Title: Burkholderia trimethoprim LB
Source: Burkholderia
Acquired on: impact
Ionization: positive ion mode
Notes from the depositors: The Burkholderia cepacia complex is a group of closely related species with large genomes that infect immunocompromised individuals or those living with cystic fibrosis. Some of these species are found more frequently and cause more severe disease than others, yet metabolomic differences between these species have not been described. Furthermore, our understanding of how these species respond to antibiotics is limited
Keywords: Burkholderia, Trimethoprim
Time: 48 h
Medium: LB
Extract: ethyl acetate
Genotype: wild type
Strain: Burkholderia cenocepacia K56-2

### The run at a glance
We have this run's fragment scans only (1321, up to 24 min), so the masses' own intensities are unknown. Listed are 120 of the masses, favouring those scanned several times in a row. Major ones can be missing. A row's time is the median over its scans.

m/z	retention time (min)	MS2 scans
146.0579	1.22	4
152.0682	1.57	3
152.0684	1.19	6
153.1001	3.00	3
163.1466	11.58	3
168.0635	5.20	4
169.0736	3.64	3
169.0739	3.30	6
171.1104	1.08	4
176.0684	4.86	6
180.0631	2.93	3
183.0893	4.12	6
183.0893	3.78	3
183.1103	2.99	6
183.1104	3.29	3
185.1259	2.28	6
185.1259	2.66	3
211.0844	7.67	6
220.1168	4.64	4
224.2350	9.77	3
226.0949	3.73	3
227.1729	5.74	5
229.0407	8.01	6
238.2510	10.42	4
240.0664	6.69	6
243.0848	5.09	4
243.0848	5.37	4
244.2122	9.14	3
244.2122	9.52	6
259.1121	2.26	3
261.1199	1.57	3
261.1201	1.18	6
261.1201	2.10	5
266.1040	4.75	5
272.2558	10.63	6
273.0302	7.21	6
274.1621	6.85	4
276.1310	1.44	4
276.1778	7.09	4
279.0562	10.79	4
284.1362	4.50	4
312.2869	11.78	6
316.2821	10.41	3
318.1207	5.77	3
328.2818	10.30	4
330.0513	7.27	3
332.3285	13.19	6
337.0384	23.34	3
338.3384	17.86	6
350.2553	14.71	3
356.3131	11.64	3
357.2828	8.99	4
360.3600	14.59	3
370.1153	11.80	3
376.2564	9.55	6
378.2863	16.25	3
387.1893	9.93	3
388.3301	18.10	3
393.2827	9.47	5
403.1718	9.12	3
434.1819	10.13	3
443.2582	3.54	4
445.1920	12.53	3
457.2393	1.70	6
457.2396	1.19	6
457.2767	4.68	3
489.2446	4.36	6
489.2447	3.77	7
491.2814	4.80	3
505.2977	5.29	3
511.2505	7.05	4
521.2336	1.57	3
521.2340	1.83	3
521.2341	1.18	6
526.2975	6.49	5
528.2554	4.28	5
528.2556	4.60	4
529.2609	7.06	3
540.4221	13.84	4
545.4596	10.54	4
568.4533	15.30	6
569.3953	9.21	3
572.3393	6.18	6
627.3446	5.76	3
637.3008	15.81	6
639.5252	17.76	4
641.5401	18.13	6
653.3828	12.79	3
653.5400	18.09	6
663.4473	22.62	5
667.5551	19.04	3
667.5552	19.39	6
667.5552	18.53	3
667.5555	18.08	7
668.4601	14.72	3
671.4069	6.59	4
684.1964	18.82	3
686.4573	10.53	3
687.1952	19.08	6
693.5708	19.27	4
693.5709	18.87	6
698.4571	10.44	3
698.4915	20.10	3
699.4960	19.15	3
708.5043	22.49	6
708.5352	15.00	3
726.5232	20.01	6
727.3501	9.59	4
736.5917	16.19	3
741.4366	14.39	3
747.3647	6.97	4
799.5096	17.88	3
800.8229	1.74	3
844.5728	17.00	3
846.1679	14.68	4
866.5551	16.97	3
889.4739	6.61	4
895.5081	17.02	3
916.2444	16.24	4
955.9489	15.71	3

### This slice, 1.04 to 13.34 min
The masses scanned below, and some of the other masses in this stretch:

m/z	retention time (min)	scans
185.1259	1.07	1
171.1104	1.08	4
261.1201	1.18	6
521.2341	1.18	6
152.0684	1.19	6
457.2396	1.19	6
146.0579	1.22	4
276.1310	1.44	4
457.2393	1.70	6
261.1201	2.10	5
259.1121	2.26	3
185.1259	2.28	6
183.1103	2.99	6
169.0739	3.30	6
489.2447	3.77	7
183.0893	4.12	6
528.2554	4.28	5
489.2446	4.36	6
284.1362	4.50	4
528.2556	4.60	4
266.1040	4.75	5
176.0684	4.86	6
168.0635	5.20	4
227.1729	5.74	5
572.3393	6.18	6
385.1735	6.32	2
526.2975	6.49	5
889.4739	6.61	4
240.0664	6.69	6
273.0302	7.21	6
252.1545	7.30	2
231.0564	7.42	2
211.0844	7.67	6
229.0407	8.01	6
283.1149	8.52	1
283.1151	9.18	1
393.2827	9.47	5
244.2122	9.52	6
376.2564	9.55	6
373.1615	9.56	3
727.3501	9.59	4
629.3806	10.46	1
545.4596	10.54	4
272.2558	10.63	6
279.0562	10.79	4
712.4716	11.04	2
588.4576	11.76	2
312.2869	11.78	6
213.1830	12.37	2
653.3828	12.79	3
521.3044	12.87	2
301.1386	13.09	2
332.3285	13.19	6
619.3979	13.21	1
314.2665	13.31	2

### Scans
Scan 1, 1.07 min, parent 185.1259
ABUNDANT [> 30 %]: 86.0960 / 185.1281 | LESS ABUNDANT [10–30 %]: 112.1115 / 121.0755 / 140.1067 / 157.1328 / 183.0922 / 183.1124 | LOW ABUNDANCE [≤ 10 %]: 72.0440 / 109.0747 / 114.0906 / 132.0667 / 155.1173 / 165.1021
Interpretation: Precursor loses CO to 157.1328, CH2O to 155.1173, CH3NO to 140.1067. C9H17N2O2+; most likely C9H16N2O2 as [M+H]+. No structure assigned. (p = 0.88). Class: Carboxylic acids and derivatives.
Structure candidates for C9H16N2O2 [M+H]+, most likely first: 26% 3-methyl-6-(2-methylpropyl)piperazine-2,5-dione, CC(C)CC1NC(=O)C(C)NC1=O; 9% 3-[(2S)-Butan-2-yl]-6-methylpiperazine-2,5-dione, CCC(C)C1NC(=O)C(C)NC1=O; 65% something else

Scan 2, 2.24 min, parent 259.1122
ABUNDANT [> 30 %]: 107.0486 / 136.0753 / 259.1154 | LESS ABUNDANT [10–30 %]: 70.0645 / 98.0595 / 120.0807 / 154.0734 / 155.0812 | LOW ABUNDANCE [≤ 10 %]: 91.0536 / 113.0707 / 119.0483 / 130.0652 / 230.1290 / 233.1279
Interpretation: Low-mass fragments fit 155.0812 C7H11N2O2+, 136.0753 C8H10NO+, 120.0807 C8H10N+, 91.0536 C7H7+, 70.0645 C4H8N+. Candidate ion formulas, none certain: C8H15N6O4+ 0.13.

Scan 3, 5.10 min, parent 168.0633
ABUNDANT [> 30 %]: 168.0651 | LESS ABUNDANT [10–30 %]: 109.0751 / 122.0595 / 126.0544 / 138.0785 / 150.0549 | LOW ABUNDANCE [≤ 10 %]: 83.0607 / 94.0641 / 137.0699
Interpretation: Precursor loses H2O to 150.0549, C2H2O to 126.0544, CH2O2 to 122.0595, C2H2O3 to 94.0641. Assigned ions: 150.0549 C8H8NO2+, 126.0544 C6H8NO2+, 122.0595 C7H8NO+, 94.0641 C6H8N+. C8H10NO3+; most likely C8H9NO3 as [M+H]+. No structure assigned. (p = 0.98).
Structure candidates for C8H9NO3 [M+H]+, most likely first: 18% 2-acetyl-3-hydroxy-1-methylpyridin-4-one, CC(=O)c1c(O)c(=O)ccn1C; 82% something else

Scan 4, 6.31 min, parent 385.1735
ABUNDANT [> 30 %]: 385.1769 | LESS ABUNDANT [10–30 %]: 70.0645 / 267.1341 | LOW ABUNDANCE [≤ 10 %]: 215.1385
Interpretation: Tentative composition C21H25N2O5+. A better scan would help confirm this. (p = 0.82)

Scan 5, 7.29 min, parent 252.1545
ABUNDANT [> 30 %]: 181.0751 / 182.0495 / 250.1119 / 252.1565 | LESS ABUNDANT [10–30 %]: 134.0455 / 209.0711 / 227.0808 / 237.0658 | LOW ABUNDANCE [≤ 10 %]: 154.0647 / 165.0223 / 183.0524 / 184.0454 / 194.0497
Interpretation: Ion formula C12H23NNaO3+; adduct and structure open. Another ion of the same compound would help confirm this. Some main peaks are unassigned, so the spectrum may be mixed.

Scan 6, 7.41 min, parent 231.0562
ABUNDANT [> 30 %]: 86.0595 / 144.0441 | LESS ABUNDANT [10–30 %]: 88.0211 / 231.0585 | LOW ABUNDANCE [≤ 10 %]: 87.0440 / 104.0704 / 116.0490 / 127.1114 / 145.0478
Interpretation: Assigned product ions: 144.0441 C9H6NO+, 88.0211 C3H6NS+. [M+H]+ of C12H10N2OS; best candidate, uncertain: 3-(4,5-dihydro-1,3-thiazole-2-carbonyl)-1H-indole, O=C(C1=NCCS1)c1c[nH]c2ccccc12. (p = 0.54).
Structure candidates for C12H10N2OS [M+H]+, most likely first: 54% 3-(4,5-dihydro-1,3-thiazole-2-carbonyl)-1H-indole, O=C(C1=NCCS1)c1c[nH]c2ccccc12; 46% something else

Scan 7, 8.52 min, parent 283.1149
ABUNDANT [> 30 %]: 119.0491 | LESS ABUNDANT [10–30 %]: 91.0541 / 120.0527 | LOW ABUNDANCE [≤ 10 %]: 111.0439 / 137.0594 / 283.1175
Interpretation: Candidate ion formulas, none certain: C14H19O6+ 0.80. The first would be C14H18O6 as [M+H]+. If C14H19O6+: peaks explained: 119.0491 C8H7O+, 91.0541 C7H7+.

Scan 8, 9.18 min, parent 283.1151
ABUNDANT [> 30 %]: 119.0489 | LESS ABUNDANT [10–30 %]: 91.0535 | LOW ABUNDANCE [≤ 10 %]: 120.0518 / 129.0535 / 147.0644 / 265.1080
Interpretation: Candidate ion formulas, none certain: C14H19O6+ 0.90. The first would be C14H18O6 as [M+H]+. If C14H19O6+: fragment formulas: 147.0644 C6H11O4+, 119.0489 C8H7O+, 91.0535 C7H7+.

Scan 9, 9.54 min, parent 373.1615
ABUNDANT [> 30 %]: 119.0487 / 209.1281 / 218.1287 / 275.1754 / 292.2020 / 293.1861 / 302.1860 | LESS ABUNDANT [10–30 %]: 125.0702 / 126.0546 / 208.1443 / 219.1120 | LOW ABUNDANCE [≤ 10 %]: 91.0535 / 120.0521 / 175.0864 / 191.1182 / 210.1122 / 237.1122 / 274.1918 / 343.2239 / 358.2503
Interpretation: Tentative composition C21H25O6+. A better scan would help confirm this. Some main peaks are unassigned, so the spectrum may be mixed.

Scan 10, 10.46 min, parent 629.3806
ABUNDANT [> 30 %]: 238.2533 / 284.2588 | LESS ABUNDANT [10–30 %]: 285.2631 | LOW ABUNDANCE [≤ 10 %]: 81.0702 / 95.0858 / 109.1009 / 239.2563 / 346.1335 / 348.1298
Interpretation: Not annotated.

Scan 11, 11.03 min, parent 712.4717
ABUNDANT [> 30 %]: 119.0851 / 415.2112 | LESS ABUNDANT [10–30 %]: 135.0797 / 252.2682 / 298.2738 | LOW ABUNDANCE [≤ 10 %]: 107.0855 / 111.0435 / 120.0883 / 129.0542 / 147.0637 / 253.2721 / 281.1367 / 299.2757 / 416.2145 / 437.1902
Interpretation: Low-mass fragments fit 129.0542 C6H9O3+, 119.0851 C9H11+.

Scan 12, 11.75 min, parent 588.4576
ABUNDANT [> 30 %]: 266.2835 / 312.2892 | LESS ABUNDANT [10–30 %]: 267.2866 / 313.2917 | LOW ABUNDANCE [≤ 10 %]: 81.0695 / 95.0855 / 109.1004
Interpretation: Candidate ion formulas, none certain: C36H62NO5+ 0.74. If C36H62NO5+: assigned product ions: 312.2892 C19H38NO2+, 266.2835 C18H36N+.

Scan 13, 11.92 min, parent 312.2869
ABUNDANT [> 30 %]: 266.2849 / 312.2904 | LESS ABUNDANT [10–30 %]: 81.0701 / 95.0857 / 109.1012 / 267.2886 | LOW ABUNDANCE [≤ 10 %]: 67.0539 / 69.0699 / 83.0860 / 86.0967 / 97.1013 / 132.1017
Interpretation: Fragments: 109.1012 C8H13+, 97.1013 C7H13+, 95.0857 C7H11+, 86.0967 C5H12N+, 83.0860 C6H11+, 81.0701 C6H9+. Ion formula C19H38NO2+; adduct and structure open.

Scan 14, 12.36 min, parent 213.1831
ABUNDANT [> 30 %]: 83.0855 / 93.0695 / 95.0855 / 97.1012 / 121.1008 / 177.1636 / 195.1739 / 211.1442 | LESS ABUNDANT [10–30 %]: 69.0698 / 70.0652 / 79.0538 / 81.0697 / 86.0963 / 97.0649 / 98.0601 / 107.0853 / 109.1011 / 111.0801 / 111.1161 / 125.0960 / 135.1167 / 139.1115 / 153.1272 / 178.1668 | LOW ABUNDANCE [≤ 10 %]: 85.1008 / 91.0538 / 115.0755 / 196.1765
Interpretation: Precursor loses H2O to 195.1739, 2 H2O to 177.1636. Low-mass fragments fit 97.1012 C7H13+, 97.0649 C6H9O+, 95.0855 C7H11+, 83.0855 C6H11+, 81.0697 C6H9+.

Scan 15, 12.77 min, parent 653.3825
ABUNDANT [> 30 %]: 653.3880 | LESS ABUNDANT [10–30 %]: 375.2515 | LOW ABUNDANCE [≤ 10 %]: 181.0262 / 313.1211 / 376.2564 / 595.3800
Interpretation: Candidate ion formulas, none certain: C33H58NaO11+ 0.28.

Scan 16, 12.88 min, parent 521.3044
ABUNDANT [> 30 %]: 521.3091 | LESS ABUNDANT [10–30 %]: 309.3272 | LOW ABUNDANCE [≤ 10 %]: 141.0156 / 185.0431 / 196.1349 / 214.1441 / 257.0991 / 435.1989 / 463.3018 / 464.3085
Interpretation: Tentative composition C27H46NaO8+. A better scan would help confirm this.

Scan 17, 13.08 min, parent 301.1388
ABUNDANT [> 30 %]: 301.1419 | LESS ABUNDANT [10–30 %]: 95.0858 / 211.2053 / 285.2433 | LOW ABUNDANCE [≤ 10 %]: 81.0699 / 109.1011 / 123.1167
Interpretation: Peaks explained: 109.1011 C8H13+, 95.0858 C7H11+, 81.0699 C6H9+. Tentative composition C16H22NaO4+.

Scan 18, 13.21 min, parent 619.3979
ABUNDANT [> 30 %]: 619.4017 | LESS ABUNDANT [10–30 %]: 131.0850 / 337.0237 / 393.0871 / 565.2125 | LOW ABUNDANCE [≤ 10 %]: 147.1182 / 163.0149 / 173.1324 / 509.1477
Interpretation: Low-mass fragments fit 173.1324 C13H17+, 131.0850 C10H11+.

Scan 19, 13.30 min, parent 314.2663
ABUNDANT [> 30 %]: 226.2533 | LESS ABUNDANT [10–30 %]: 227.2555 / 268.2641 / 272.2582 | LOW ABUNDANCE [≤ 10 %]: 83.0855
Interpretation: Precursor loses C2H2O to 272.2582, CH2O2 to 268.2641. Fragments: 272.2582 C16H34NO2+, 268.2641 C17H34NO+, 226.2533 C15H32N+, 83.0855 C6H11+. Tentatively 2-acetamidohexadecanoic acid, CCCCCCCCCCCCCCC(NC(C)=O)C(=O)O or a related isomer (C18H35NO3, [M+H]+). (p = 0.68) Class: Carboxylic acids and derivatives.

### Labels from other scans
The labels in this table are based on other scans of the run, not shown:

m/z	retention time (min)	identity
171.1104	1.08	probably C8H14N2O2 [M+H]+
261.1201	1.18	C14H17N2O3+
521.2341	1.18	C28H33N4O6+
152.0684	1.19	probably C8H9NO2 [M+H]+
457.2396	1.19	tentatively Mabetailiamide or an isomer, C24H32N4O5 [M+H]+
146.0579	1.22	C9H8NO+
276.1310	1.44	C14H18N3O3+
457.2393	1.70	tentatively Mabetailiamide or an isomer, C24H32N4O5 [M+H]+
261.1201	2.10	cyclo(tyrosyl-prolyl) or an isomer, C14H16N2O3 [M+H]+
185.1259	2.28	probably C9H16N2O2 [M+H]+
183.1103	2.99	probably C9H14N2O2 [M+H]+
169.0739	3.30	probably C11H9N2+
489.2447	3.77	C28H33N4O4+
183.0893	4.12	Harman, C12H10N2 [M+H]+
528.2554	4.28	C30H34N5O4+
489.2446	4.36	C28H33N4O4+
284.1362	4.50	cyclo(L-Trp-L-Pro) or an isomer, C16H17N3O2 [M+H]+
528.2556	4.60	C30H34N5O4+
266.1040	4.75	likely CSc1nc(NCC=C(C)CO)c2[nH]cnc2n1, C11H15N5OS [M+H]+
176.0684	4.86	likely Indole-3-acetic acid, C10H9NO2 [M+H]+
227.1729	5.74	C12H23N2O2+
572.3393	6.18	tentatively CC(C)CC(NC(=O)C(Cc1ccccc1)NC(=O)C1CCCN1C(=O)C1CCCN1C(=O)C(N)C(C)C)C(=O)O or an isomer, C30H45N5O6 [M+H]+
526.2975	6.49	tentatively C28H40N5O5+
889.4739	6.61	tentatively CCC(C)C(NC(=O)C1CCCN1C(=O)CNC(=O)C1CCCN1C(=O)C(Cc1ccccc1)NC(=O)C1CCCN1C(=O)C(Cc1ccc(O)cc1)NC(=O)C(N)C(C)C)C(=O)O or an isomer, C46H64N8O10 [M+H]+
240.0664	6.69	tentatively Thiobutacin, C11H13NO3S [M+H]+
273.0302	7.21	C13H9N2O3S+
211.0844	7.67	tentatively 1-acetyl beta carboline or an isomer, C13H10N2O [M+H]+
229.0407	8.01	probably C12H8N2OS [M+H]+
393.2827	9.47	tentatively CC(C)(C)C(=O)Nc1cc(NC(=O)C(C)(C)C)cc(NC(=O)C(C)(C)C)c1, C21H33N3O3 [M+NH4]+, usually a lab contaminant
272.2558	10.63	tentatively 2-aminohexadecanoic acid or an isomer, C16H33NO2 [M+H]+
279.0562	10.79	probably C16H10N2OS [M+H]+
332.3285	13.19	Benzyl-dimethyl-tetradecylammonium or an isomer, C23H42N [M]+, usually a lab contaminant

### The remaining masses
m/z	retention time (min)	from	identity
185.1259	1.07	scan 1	probably C9H16N2O2 [M+H]+
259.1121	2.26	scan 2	not assigned
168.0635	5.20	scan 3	probably C8H9NO3 [M+H]+
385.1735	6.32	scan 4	tentatively C21H25N2O5+
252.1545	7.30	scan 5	probably C12H23NNaO3+ (the spectrum may be mixed)
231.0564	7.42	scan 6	tentatively 3-(4,5-dihydro-1,3-thiazole-2-carbonyl)-1H-indole, C12H10N2OS [M+H]+
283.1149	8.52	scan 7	not assigned
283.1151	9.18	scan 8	not assigned
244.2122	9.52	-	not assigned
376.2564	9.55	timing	probably [M+H]+ of the molecule that gives 393.2827 (C21H33N3O3), usually a lab contaminant
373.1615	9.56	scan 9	tentatively C21H25O6+ (the spectrum may be mixed)
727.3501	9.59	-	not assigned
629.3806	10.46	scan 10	not assigned
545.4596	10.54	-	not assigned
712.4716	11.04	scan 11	not assigned
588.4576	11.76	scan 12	not assigned
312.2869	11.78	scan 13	probably C19H38NO2+
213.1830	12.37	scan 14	not assigned
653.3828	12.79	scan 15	not assigned
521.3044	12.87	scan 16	tentatively C27H46NaO8+
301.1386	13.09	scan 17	tentatively C16H22NaO4+
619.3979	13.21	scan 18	not assigned
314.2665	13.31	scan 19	tentatively 2-acetamidohexadecanoic acid or an isomer, C18H35NO3 [M+H]+

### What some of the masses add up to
- At 9.47 min, 2 masses probably come from one molecule, tentatively CC(C)(C)C(=O)Nc1cc(NC(=O)C(C)(C)C)cc(NC(=O)C(C)(C)C)c1 (C21H33N3O3), usually a lab contaminant: 393.2827 [M+NH4]+ and 376.2564 [M+H]+.